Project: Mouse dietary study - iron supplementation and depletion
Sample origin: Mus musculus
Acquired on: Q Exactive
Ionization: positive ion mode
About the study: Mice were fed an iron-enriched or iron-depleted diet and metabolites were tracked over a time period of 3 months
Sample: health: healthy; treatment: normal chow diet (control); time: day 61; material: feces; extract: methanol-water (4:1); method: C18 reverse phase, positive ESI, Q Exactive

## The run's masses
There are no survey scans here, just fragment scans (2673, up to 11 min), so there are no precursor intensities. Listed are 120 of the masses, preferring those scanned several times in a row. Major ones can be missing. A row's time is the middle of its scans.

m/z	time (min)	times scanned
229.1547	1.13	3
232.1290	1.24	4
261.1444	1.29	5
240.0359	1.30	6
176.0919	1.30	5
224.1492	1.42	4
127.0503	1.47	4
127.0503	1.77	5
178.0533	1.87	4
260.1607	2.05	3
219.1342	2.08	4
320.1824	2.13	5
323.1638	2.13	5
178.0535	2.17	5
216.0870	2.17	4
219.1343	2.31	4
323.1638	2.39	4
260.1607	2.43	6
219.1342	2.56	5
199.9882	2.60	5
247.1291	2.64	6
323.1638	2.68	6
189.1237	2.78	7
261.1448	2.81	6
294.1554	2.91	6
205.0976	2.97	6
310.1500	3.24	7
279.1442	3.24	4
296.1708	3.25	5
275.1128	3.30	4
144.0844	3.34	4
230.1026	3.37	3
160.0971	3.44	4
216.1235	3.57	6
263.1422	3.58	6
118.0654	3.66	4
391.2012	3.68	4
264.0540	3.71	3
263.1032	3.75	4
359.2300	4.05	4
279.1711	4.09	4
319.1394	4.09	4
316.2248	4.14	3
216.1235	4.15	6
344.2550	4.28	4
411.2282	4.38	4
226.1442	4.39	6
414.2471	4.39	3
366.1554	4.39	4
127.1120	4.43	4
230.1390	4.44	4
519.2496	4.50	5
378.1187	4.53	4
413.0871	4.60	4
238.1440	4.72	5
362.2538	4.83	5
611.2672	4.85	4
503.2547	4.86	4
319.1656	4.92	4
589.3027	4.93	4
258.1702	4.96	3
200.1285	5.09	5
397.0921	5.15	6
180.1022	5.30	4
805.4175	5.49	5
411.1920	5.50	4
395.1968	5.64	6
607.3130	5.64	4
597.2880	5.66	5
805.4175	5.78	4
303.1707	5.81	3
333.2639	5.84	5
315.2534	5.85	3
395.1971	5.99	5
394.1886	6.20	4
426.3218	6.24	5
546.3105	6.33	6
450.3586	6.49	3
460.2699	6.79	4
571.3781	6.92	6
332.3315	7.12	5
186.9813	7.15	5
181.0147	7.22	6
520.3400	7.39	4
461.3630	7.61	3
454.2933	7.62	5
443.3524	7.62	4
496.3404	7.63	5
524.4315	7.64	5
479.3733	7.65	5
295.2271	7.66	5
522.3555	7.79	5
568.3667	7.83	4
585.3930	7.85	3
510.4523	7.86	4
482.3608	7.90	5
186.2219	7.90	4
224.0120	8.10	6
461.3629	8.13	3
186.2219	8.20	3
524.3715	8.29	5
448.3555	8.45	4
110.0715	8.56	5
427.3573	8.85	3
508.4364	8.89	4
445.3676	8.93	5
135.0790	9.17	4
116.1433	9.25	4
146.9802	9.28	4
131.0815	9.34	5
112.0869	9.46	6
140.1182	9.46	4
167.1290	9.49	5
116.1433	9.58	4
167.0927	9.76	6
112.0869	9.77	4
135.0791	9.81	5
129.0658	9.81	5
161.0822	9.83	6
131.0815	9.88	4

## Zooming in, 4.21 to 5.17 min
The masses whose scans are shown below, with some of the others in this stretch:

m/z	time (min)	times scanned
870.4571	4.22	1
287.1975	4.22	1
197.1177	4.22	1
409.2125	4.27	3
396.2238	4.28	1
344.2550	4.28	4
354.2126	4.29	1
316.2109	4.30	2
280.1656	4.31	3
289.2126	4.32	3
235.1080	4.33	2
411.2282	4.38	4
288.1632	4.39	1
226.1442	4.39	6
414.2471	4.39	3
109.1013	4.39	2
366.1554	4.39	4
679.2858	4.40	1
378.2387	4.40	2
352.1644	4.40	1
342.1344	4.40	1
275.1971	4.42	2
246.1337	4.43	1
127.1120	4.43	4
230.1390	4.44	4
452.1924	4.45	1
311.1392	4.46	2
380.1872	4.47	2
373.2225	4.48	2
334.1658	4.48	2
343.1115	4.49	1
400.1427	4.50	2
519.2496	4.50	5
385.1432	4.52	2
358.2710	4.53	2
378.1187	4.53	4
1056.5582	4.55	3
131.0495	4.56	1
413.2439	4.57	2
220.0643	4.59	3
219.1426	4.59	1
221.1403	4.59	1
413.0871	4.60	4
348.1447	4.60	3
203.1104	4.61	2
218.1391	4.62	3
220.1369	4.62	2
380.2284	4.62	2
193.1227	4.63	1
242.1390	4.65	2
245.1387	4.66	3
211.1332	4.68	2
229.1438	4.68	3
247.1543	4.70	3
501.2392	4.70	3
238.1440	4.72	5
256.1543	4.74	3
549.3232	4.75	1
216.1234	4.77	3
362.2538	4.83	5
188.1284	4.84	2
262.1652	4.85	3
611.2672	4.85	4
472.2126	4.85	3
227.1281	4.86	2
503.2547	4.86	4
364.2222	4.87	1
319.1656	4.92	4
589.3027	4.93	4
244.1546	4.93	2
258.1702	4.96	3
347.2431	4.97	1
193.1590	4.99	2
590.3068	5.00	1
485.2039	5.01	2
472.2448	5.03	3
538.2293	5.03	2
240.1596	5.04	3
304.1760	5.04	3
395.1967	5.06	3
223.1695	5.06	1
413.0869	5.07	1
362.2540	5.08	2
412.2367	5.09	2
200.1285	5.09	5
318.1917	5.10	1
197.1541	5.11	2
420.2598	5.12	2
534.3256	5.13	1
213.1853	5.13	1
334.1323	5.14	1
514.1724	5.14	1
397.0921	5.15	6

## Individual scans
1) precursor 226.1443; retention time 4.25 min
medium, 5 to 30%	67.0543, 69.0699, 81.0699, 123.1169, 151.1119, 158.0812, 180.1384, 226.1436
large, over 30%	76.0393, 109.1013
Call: Level 3: related to the [M+H-H2O]+ ion of 3-hydroxy-4-decenoic acid, CCCCCC=CC(O)CC(=O)O, with +C2H3NO (+57.0215 Da). Ion formula C12H20NO3+. Treat the relationship as a lead only.
Peak formulas, by exact mass:
  67.0543 = C5H7+
  69.0699 = C5H9+
  81.0699 = C6H9+
  109.1013 = C8H13+
  123.1169 = C9H15+
  151.1119 = C10H15O+ loss of C2H5NO2
  158.0812 = C7H12NO3+ loss of C5H8
  180.1384 = C11H18NO+ loss of CH2O2
  226.1436 = C12H20NO3+ (precursor)

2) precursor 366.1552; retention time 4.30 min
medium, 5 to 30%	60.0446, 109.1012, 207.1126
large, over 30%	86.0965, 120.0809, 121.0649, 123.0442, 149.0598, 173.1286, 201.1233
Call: Ion formula C18H24NO7+; adduct and structure open. This scan alone may not settle the call.
Peak formulas, by exact mass:
  109.1012 = C8H13+
  121.0649 = C8H9O+
  123.0442 = C7H7O2+
  149.0598 = C9H9O2+

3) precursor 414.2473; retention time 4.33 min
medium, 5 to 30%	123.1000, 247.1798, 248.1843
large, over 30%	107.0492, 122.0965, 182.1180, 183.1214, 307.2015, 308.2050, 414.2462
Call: By mass alone: 122.0965 C8H12N+, 107.0492 C7H7O+.

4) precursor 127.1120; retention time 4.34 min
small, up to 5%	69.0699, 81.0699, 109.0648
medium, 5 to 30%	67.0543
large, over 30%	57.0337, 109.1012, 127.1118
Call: Ion C8H15O+, likely [M+H]+ of C8H14O; structure open. Likely class: Organooxygen compounds.
Peak formulas, by exact mass:
  57.0337 = C3H5O+ loss of C5H10
  67.0543 = C5H7+ loss of C3H8O
  81.0699 = C6H9+ loss of C2H6O
  109.1012 = C8H13+ loss of H2O
  127.1118 = C8H15O+ (precursor)
Possible structures for C8H14O [M+H]+ (probability):
  octenal, CCCCCC=CC=O (48%)
  oct-6-en-3-one, CC=CCCC(=O)CC (7%)
  5-methylhept-2-enal, CCC(C)CC=CC=O (3%)
  other (42%)

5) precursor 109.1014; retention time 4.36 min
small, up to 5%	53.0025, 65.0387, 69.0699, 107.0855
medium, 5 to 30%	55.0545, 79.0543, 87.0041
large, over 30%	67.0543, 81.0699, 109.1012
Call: Elutes with scan 4, and together they fit one molecule, C8H14O, as [M+H]+ there and [M+H-H2O]+ here. That would make the ion C8H13+.
Peak formulas, by exact mass:
  55.0545 = C4H7+ loss of C4H6
  67.0543 = C5H7+ loss of C3H6
  79.0543 = C6H7+ loss of C2H6
  81.0699 = C6H9+ loss of C2H4
  109.1012 = C8H13+ (precursor)

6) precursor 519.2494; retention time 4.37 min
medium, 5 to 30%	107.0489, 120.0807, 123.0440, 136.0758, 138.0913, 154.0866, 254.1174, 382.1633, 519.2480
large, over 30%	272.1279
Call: Best ion formula, uncertain: C30H35N2O6+.
Peak formulas, by exact mass:
  107.0489 = C7H7O+
  120.0807 = C8H10N+
  123.0440 = C7H7O2+
  136.0758 = C8H10NO+
  138.0913 = C8H12NO+
  154.0866 = C8H12NO2+
  254.1174 = C16H16NO2+
  272.1279 = C16H18NO3+
  519.2480 = C30H35N2O6+ (precursor)

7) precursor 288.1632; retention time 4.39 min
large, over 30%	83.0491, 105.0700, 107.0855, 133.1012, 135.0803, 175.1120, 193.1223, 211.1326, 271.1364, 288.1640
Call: The ion is best explained as C14H26NO3S+.
Peak formulas, by exact mass:
  83.0491 = C5H7O+
  105.0700 = C8H9+
  107.0855 = C8H11+
  133.1012 = C10H13+
  135.0803 = C9H11O+
  175.1120 = C12H15O+
  193.1223 = C12H17O2+
  211.1326 = C12H19O3+ loss of C2H7NS
  271.1364 = C14H23O3S+ loss of NH3
  288.1640 = C14H26NO3S+ (precursor)

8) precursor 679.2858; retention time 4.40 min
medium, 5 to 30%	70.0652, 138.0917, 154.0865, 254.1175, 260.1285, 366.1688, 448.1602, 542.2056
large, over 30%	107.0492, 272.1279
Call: By mass alone: 154.0865 C8H12NO2+, 138.0917 C8H12NO+, 107.0492 C7H7O+, 70.0652 C4H8N+.

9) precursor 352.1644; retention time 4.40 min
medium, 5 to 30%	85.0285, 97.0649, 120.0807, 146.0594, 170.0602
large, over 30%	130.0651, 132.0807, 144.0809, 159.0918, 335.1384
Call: Formula C20H21N3O3, ion [M+H]+. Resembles Trp-Phe (C(Cc1ccccc1)(NC(=O)C(N)Cc1c[nH]c2ccccc12)C(=O)O) but not peak for peak; possibly an isomer. Compound class: Organic acids and derivatives / Carboxylic acids and derivatives.
Peak formulas, by exact mass:
  120.0807 = C8H10N+
  130.0651 = C9H8N+
  132.0807 = C9H10N+
  144.0809 = C10H10N+
  146.0594 = C9H8NO+
  159.0918 = C10H11N2+
  170.0602 = C11H8NO+
  335.1384 = C20H19N2O3+ loss of NH3

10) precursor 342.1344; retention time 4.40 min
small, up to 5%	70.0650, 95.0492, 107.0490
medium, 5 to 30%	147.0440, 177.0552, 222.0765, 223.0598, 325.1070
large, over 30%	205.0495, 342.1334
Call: [M+H]+ of C19H19NO5, probably O=C1CC(c2ccc(O)cc2)Oc2cc(O)c(C3CCCN3)c(O)c21. Likely class: Flavonoids.
Peak formulas, by exact mass:
  70.0650 = C4H8N+ pyrrolinium (proline/pyrrolidine immonium)
  95.0492 = C6H7O+
  147.0440 = C9H7O2+
  177.0552 = C10H9O3+
  205.0495 = C11H9O4+
  222.0765 = C11H12NO4+
  223.0598 = C11H11O5+
  325.1070 = C19H17O5+ loss of NH3
  342.1334 = C19H20NO5+ (precursor)
Possible structures for C19H19NO5 [M+H]+ (probability):
  O=C1CC(c2ccc(O)cc2)Oc2cc(O)c(C3CCCN3)c(O)c21 (75%)
  other (25%)

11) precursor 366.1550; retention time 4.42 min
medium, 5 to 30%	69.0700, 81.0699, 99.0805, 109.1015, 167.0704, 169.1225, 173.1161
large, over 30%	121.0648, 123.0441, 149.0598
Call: Ion C18H24NO7+, likely [M+NH4]+ of C18H20O7; structure open.
Peak formulas, by exact mass:
  69.0700 = C5H9+
  81.0699 = C6H9+
  99.0805 = C6H11O+
  109.1015 = C8H13+
  121.0648 = C8H9O+
  123.0441 = C7H7O2+
  149.0598 = C9H9O2+
  167.0704 = C9H11O3+
  169.1225 = C10H17O2+
Possible structures for C18H20O7 [M+NH4]+ (probability):
  O=C(CCc1ccc(O)c(O)c1)OCC1=CC(O)C2C=COC(O)C12 (in silico) (6%)
  O=C(CCc1ccc(O)c(O)c1)OCC12OC1CC1C=COC(O)C12 (in silico) (4%)
  O=C(CCc1ccc(O)c(O)c1)OCC(O)Cc1ccc(O)c(O)c1 (in silico) (3%)
  other (87%)

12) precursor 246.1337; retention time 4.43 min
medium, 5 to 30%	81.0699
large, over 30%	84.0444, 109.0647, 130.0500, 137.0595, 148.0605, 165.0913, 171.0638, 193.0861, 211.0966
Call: Best ion formula, uncertain: C11H20NO5+.
Peak formulas, by exact mass:
  81.0699 = C6H9+
  84.0444 = C4H6NO+
  109.0647 = C7H9O+
  130.0500 = C5H8NO3+
  137.0595 = C8H9O2+
  148.0605 = C5H10NO4+ loss of C6H10O
  165.0913 = C10H13O2+
  193.0861 = C11H13O3+ loss of 2 H2O + NH3
  211.0966 = C11H15O4+ loss of H2O + NH3

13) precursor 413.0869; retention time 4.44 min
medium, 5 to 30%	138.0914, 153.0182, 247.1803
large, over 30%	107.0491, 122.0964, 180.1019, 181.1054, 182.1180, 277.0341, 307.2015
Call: By mass alone: 138.0914 C8H12NO+, 122.0964 C8H12N+, 107.0491 C7H7O+.

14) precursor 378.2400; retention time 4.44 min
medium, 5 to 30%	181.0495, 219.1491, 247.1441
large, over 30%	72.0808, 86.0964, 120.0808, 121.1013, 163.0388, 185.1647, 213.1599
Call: Ion C20H32N3O4+, likely [M+H]+ of C20H31N3O4; structure open. This scan alone may not settle the call.
Peak formulas, by exact mass:
  72.0808 = C4H10N+
  86.0964 = C5H12N+
  120.0808 = C8H10N+
  121.1013 = C9H13+
  163.0388 = C9H7O3+
  181.0495 = C9H9O4+
  185.1647 = C10H21N2O+
  213.1599 = C11H21N2O2+
  219.1491 = C13H19N2O+
  247.1441 = C14H19N2O2+
Possible structures for C20H31N3O4 [M+H]+ (probability):
  Ile-Val-Phe, CCC(C)C(N)C(=O)NC(C(=O)NC(Cc1ccccc1)C(=O)O)C(C)C (32%)
  Leu-Val-Phe, CC(C)CC(N)C(=O)NC(C(=O)NC(Cc1ccccc1)C(=O)O)C(C)C (3%)
  other (65%)

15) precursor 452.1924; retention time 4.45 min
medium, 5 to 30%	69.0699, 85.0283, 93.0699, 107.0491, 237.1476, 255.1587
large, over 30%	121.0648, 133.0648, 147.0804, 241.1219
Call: Best ion formula, uncertain: C22H30NO9+.
Peak formulas, by exact mass:
  69.0699 = C5H9+
  85.0283 = C4H5O2+
  93.0699 = C7H9+
  107.0491 = C7H7O+
  121.0648 = C8H9O+
  133.0648 = C9H9O+
  147.0804 = C10H11O+
  237.1476 = C14H21O3+
  241.1219 = C16H17O2+
  255.1587 = C14H23O4+

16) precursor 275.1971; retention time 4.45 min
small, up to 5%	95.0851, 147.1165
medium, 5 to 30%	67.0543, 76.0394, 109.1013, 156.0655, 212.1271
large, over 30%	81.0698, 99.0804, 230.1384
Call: Best ion formula, uncertain: C13H27N2O4+.
Peak formulas, by exact mass:
  67.0543 = C5H7+
  76.0394 = C2H6NO2+
  81.0698 = C6H9+
  99.0804 = C6H11O+
  109.1013 = C8H13+
  147.1165 = C11H15+
  230.1384 = C11H20NO4+ loss of C2H7N

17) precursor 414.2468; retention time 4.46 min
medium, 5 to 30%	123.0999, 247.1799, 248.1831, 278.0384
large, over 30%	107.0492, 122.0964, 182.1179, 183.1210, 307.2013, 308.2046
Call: Best ion formula, uncertain: C24H33N2O4+. What was isolated is the M+1 isotope of that ion.

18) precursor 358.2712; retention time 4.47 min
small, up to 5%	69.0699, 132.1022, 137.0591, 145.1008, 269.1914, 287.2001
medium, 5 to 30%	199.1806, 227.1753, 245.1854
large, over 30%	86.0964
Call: Ion C18H36N3O4+, likely [M+H]+ of C18H35N3O4; structure open.
Peak formulas, by exact mass:
  69.0699 = C5H9+
  86.0964 = C5H12N+
  199.1806 = C11H23N2O+
  227.1753 = C12H23N2O2+
  245.1854 = C12H25N2O3+
Possible structures for C18H35N3O4 [M+H]+ (probability):
  Leu-leu-leu, CC(C)CC(N)C(=O)NC(CC(C)C)C(=O)NC(CC(C)C)C(=O)O (15%)
  Ile-Ile-Ile, CCC(C)C(N)C(=O)NC(C(=O)NC(C(=O)O)C(C)CC)C(C)CC (4%)
  other (81%)

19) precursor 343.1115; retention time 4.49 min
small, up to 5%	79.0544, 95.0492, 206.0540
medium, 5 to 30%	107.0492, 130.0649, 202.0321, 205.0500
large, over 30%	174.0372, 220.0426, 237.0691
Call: Best ion formula, uncertain: C18H19N2O3S+.
Peak formulas, by exact mass:
  107.0492 = C7H7O+
  130.0649 = C9H8N+
  174.0372 = C10H8NS+
  202.0321 = C11H8NOS+
  220.0426 = C11H10NO2S+
  237.0691 = C11H13N2O2S+

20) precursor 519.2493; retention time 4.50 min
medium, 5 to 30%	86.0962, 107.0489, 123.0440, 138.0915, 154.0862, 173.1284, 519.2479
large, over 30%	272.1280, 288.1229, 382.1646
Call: Best ion formula, uncertain: C30H35N2O6+.
Peak formulas, by exact mass:
  86.0962 = C5H12N+
  107.0489 = C7H7O+
  123.0440 = C7H7O2+
  138.0915 = C8H12NO+
  154.0862 = C8H12NO2+
  173.1284 = C8H17N2O2+
  272.1280 = C16H18NO3+
  288.1229 = C16H18NO4+
  382.1646 = C22H24NO5+
  519.2479 = C30H35N2O6+ (precursor)

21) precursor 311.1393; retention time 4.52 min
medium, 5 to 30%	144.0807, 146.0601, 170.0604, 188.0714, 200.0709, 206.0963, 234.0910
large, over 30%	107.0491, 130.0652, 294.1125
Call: Tentatively O=C(O)C(Cc1c[nH]c2ccccc12)NCc1ccc(O)cc1 or a related isomer (C18H18N2O3, [M+H]+).
Peak formulas, by exact mass:
  107.0491 = C7H7O+
  130.0652 = C9H8N+
  144.0807 = C10H10N+
  146.0601 = C9H8NO+
  170.0604 = C11H8NO+
  188.0714 = C11H10NO2+
  200.0709 = C12H10NO2+
  206.0963 = C15H12N+
  234.0910 = C16H12NO+ loss of C2H7NO2
  294.1125 = C18H16NO3+ loss of NH3
Possible structures for C18H18N2O3 [M+H]+ (probability):
  O=C(O)C(Cc1c[nH]c2ccccc12)NCc1ccc(O)cc1 (31%)
  other (69%)

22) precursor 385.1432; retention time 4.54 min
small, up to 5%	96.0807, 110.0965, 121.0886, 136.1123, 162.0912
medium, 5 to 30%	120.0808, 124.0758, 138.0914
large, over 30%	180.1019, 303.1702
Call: Candidate ion formulas, none certain: C17H25N2O6S+ 0.75. The first would be C17H24N2O6S as [M+H]+. Under C17H25N2O6S+: assigned product ions: 303.1702 C17H23N2O3+, 180.1019 C10H14NO2+, 138.0914 C8H12NO+, 124.0758 C7H10NO+, 120.0808 C8H10N+.

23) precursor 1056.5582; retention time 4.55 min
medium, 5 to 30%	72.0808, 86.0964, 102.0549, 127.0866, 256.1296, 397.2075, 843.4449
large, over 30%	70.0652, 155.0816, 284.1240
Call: Best ion formula, uncertain: C46H78N11O17+.
Peak formulas, by exact mass:
  70.0652 = C4H8N+
  72.0808 = C4H10N+
  86.0964 = C5H12N+
  102.0549 = C4H8NO2+
  127.0866 = C6H11N2O+
  155.0816 = C7H11N2O2+
  284.1240 = C12H18N3O5+

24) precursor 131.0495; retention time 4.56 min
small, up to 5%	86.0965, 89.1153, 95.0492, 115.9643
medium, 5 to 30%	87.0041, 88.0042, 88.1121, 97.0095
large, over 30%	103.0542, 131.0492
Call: [M+H-H2O]+ of C9H8O2, probably Cinnamic acid, O=C(O)C=Cc1ccccc1.
Peak formulas, by exact mass:
  103.0542 = C8H7+ loss of CO
  131.0492 = C9H7O+ (precursor)
Possible structures for C9H8O2 [M+H-H2O]+ (probability):
  Cinnamic acid, O=C(O)C=Cc1ccccc1 (73%)
  other (27%)

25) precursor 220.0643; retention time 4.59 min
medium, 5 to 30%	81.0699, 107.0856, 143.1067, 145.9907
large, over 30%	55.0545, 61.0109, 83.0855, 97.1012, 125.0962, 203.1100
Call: Ion C8H14NO4S+, likely [M+H]+ of C8H13NO4S; structure open. This scan alone may not settle the call.
Peak formulas, by exact mass:
  55.0545 = C4H7+
  61.0109 = C2H5S+
  81.0699 = C6H9+
  83.0855 = C6H11+
  97.1012 = C7H13+
  107.0856 = C8H11+
  125.0962 = C8H13O+ loss of HNO3S
  145.9907 = C4H4NO3S+ loss of C4H10O

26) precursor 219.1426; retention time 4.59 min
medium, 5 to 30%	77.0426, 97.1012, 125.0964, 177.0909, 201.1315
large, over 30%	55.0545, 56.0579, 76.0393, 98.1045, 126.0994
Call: Ion formula C10H20NO4+; adduct and structure open. Likely class: Carboxylic acids and derivatives. What was isolated is the M+1 isotope of that ion.

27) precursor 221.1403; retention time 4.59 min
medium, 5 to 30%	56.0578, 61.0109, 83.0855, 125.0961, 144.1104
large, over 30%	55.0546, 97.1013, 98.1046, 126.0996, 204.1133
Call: Ion formula C10H22NO2S+; adduct and structure open. What was isolated is the M+1 isotope of that ion.

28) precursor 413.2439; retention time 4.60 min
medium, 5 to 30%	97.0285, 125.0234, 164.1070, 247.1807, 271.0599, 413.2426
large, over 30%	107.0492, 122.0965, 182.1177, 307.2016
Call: Best ion formula, uncertain: C24H33N2O4+.
Peak formulas, by exact mass:
  97.0285 = C5H5O2+
  107.0492 = C7H7O+
  122.0965 = C8H12N+
  125.0234 = C6H5O3+
  164.1070 = C10H14NO+
  182.1177 = C10H16NO2+
  247.1807 = C15H23N2O+
  307.2016 = C17H27N2O3+
  413.2426 = C24H33N2O4+ (precursor)

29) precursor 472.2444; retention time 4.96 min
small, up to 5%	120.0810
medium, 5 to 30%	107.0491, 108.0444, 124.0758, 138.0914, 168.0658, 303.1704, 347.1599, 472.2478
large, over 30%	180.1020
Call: Candidate ion formulas, none certain: C25H34N3O6+ 0.53. The first would be C25H33N3O6 as [M+H]+. Under C25H34N3O6+: assigned ions: 347.1599 C18H23N2O5+, 303.1704 C17H23N2O3+, 180.1020 C10H14NO2+, 168.0658 C8H10NO3+, 138.0914 C8H12NO+, 124.0758 C7H10NO+, 108.0444 C6H6NO+, 107.0491 C7H7O+.

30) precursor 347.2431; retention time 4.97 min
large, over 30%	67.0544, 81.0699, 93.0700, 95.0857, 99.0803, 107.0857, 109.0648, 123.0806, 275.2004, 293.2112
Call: Tentatively the lipid FA 18:1;O4 (C18H34O6, [M+H]+).
Peak formulas, by exact mass:
  67.0544 = C5H7+
  81.0699 = C6H9+
  93.0700 = C7H9+
  95.0857 = C7H11+
  99.0803 = C6H11O+
  107.0857 = C8H11+
  109.0648 = C7H9O+
  123.0806 = C8H11O+
  275.2004 = C18H27O2+
  293.2112 = C18H29O3+ loss of 3 H2O

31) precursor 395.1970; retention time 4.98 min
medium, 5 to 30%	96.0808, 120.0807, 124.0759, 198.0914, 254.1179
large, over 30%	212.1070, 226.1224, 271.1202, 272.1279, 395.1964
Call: Candidate ion formulas, none certain: C23H27N2O4+ 0.88. The first would be C23H26N2O4 as [M+H]+. Under C23H27N2O4+: assigned ions: 272.1279 C16H18NO3+, 254.1179 C16H16NO2+, 226.1224 C15H16NO+, 212.1070 C14H14NO+, 198.0914 C13H12NO+, 124.0759 C7H10NO+, 120.0807 C8H10N+, 96.0808 C6H10N+.

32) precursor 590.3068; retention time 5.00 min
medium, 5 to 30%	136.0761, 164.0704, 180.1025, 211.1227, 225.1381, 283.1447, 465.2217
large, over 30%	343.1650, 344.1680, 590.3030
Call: [M+H]+ of C33H40N4O6; best candidate, uncertain: C=CC1=C(C)C(CC2=NC(=Cc3[nH]c(CC4NC(=O)C(C)=C4CC)c(C)c3CCC(=O)O)C(CCC(=O)O)=C2C)NC1=O. Likely class: Tetrapyrroles and derivatives. What was isolated is the M+1 isotope of that ion.

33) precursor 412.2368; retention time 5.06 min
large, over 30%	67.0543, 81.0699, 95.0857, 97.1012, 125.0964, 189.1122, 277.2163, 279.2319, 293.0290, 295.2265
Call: Ion C18H38NO7S+, likely [M+NH4]+ of C18H34O7S; structure open.
Peak formulas, by exact mass:
  67.0543 = C5H7+
  81.0699 = C6H9+
  95.0857 = C7H11+
  97.1012 = C7H13+
  125.0964 = C8H13O+
  189.1122 = C9H17O4+

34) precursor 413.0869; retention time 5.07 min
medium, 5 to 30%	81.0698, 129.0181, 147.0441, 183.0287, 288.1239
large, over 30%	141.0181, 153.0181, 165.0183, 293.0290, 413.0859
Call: Ion C21H17O9+, likely [M+H]+ of C21H16O9; structure open.
Peak formulas, by exact mass:
  81.0698 = C6H9+
  129.0181 = C5H5O4+
  141.0181 = C6H5O4+
  147.0441 = C9H7O2+
  153.0181 = C7H5O4+
  165.0183 = C8H5O4+
  183.0287 = C8H7O5+
  293.0290 = C13H9O8+
  413.0859 = C21H17O9+ (precursor)

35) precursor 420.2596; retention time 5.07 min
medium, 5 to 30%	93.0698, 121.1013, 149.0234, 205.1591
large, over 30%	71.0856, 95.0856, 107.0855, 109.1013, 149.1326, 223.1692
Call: Best ion formula, uncertain: C20H38NO8+.
Peak formulas, by exact mass:
  71.0856 = C5H11+
  93.0698 = C7H9+
  95.0856 = C7H11+
  107.0855 = C8H11+
  109.1013 = C8H13+
  121.1013 = C9H13+
  149.0234 = C8H5O3+
  149.1326 = C11H17+
  205.1591 = C14H21O+
  223.1692 = C14H23O2+

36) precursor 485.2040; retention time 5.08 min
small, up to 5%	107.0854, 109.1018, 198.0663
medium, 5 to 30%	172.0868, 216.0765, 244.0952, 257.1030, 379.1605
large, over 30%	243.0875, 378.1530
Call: Candidate ion formulas, none certain: C24H29N4O7+ 0.12. By mass alone: 172.0868 C10H10N3+.

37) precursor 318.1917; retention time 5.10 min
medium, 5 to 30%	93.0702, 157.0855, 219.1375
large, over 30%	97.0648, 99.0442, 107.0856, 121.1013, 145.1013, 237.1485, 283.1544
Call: Ion C15H28NO6+, likely [M+NH4]+ of C15H24O6; structure open.
Peak formulas, by exact mass:
  93.0702 = C7H9+
  97.0648 = C6H9O+
  99.0442 = C5H7O2+
  107.0856 = C8H11+
  121.1013 = C9H13+
  145.1013 = C11H13+
  157.0855 = C8H13O3+
  219.1375 = C14H19O2+
  237.1485 = C14H21O3+
  283.1544 = C15H23O5+ loss of H2O + NH3

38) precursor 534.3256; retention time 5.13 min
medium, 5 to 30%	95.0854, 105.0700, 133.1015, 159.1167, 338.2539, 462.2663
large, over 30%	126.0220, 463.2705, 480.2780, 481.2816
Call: Best ion formula, uncertain: C30H48NO5S+.
Peak formulas, by exact mass:
  95.0854 = C7H11+
  105.0700 = C8H9+
  126.0220 = C2H8NO3S+
  133.1015 = C10H13+
  159.1167 = C12H15+
  462.2663 = C26H40NO4S+ loss of C4H8O
  480.2780 = C26H42NO5S+ loss of C4H6

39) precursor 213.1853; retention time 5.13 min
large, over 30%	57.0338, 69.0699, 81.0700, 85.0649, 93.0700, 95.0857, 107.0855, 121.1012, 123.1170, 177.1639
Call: Ion C13H25O2+, likely [M+H]+ of C13H24O2; structure open.
Peak formulas, by exact mass:
  57.0338 = C3H5O+
  69.0699 = C5H9+
  81.0700 = C6H9+
  85.0649 = C5H9O+
  93.0700 = C7H9+
  95.0857 = C7H11+
  107.0855 = C8H11+
  123.1170 = C9H15+ loss of C4H10O2
  177.1639 = C13H21+ loss of 2 H2O

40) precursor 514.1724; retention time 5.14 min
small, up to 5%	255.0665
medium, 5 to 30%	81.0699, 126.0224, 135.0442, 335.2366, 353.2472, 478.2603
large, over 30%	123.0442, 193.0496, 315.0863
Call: By mass alone: 123.0442 C7H7O2+, 81.0699 C6H9+.

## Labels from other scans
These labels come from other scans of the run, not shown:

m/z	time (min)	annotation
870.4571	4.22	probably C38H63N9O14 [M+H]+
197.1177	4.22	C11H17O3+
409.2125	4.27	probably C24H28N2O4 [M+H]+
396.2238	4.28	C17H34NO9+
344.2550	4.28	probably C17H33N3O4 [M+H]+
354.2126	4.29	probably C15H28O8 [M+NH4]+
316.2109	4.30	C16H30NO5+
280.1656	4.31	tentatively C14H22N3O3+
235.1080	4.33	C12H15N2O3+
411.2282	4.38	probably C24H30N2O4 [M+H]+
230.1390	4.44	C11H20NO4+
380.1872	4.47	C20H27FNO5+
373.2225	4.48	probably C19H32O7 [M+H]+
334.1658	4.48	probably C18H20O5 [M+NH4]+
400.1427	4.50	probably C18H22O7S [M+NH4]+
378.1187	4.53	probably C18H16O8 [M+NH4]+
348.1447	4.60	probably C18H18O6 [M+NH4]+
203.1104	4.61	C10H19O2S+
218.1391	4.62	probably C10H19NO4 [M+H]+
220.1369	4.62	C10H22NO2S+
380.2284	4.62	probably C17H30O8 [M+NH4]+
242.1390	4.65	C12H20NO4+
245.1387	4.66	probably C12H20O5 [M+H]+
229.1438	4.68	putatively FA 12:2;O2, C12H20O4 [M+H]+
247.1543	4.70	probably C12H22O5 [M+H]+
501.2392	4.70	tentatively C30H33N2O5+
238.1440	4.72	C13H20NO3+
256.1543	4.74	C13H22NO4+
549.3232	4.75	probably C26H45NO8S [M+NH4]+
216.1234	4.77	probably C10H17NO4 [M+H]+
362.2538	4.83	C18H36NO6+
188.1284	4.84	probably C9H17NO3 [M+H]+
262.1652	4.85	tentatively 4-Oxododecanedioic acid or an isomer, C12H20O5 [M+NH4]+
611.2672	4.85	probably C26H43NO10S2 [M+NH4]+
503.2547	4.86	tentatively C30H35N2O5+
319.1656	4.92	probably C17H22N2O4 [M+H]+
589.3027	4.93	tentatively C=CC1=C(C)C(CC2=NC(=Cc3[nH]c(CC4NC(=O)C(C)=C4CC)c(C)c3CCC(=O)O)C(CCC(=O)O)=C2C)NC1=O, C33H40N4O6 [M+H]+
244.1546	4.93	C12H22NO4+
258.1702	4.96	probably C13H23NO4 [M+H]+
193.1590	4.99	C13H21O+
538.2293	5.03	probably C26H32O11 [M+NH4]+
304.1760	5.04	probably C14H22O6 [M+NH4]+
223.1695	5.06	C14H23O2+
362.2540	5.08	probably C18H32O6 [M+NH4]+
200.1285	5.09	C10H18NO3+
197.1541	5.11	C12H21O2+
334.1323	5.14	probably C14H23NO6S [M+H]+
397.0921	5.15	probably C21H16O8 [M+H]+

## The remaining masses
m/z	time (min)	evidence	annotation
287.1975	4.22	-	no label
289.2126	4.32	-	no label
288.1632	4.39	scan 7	C14H26NO3S+
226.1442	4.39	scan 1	C12H20NO3+
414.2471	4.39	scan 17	perhaps an isotope peak of C24H33N2O4+
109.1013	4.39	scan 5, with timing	probably [M+H-H2O]+ of the molecule that gives 127.1120 (C8H14O)
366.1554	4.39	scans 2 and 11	probably C18H20O7 [M+NH4]+
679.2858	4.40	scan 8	no label
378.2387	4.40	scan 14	probably C20H31N3O4 [M+H]+
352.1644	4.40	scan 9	tentatively Trp-Phe or an isomer, C20H21N3O3 [M+H]+
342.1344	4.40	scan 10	likely O=C1CC(c2ccc(O)cc2)Oc2cc(O)c(C3CCCN3)c(O)c21, C19H19NO5 [M+H]+
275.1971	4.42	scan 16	tentatively C13H27N2O4+
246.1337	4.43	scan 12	tentatively C11H20NO5+
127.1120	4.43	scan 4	probably C8H14O [M+H]+
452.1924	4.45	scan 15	tentatively C22H30NO9+
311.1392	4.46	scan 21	tentatively O=C(O)C(Cc1c[nH]c2ccccc12)NCc1ccc(O)cc1 or an isomer, C18H18N2O3 [M+H]+
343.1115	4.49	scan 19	tentatively C18H19N2O3S+
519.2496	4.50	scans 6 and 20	tentatively C30H35N2O6+
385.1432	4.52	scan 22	no label
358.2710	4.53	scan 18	probably C18H35N3O4 [M+H]+
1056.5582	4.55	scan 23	tentatively C46H78N11O17+
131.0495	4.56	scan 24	likely Cinnamic acid, C9H8O2 [M+H-H2O]+
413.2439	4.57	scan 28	tentatively C24H33N2O4+
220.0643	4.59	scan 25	probably C8H13NO4S [M+H]+
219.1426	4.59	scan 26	perhaps an isotope peak of C10H20NO4+
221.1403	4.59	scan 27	perhaps an isotope peak of C10H22NO2S+
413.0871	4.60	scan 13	no label
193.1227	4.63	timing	probably [M+H-2H2O]+ of the molecule that gives 229.1438 (putatively FA 12:2;O2)
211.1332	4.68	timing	probably [M+H-H2O]+ of the molecule that gives 229.1438 (putatively FA 12:2;O2)
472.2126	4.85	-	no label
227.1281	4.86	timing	probably [M+H-H2O]+ of the molecule that gives 262.1652 (tentatively 4-Oxododecanedioic acid or an isomer)
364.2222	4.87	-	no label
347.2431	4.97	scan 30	tentatively FA 18:1;O4, C18H34O6 [M+H]+
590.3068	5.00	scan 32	perhaps an isotope peak of C33H41N4O6+
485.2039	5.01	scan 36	no label
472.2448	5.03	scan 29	no label
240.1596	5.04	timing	probably [M+H-H2O]+ of the molecule that gives 258.1702 (C13H23NO4)
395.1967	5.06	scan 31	no label
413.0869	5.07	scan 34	probably C21H16O9 [M+H]+
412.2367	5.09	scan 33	probably C18H34O7S [M+NH4]+
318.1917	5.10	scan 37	probably C15H24O6 [M+NH4]+
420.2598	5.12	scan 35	tentatively C20H38NO8+
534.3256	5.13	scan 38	tentatively C30H48NO5S+
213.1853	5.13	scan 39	probably C13H24O2 [M+H]+
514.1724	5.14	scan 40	no label

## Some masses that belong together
- At 4.43 min, 2 masses probably come from one molecule, C8H14O: 127.1120 [M+H]+ and 109.1013 [M+H-H2O]+.
- At 4.68 min, 3 masses probably come from one molecule, putatively FA 12:2;O2 (C12H20O4): 229.1438 [M+H]+, 211.1332 [M+H-H2O]+ and 193.1227 [M+H-2H2O]+.
- At 4.85 min, 2 masses probably come from one molecule, tentatively 4-Oxododecanedioic acid or an isomer (C12H20O5): 262.1652 [M+NH4]+ and 227.1281 [M+H-H2O]+.
- At 4.96 min, 2 masses probably come from one molecule, C13H23NO4: 258.1702 [M+H]+ and 240.1596 [M+H-H2O]+.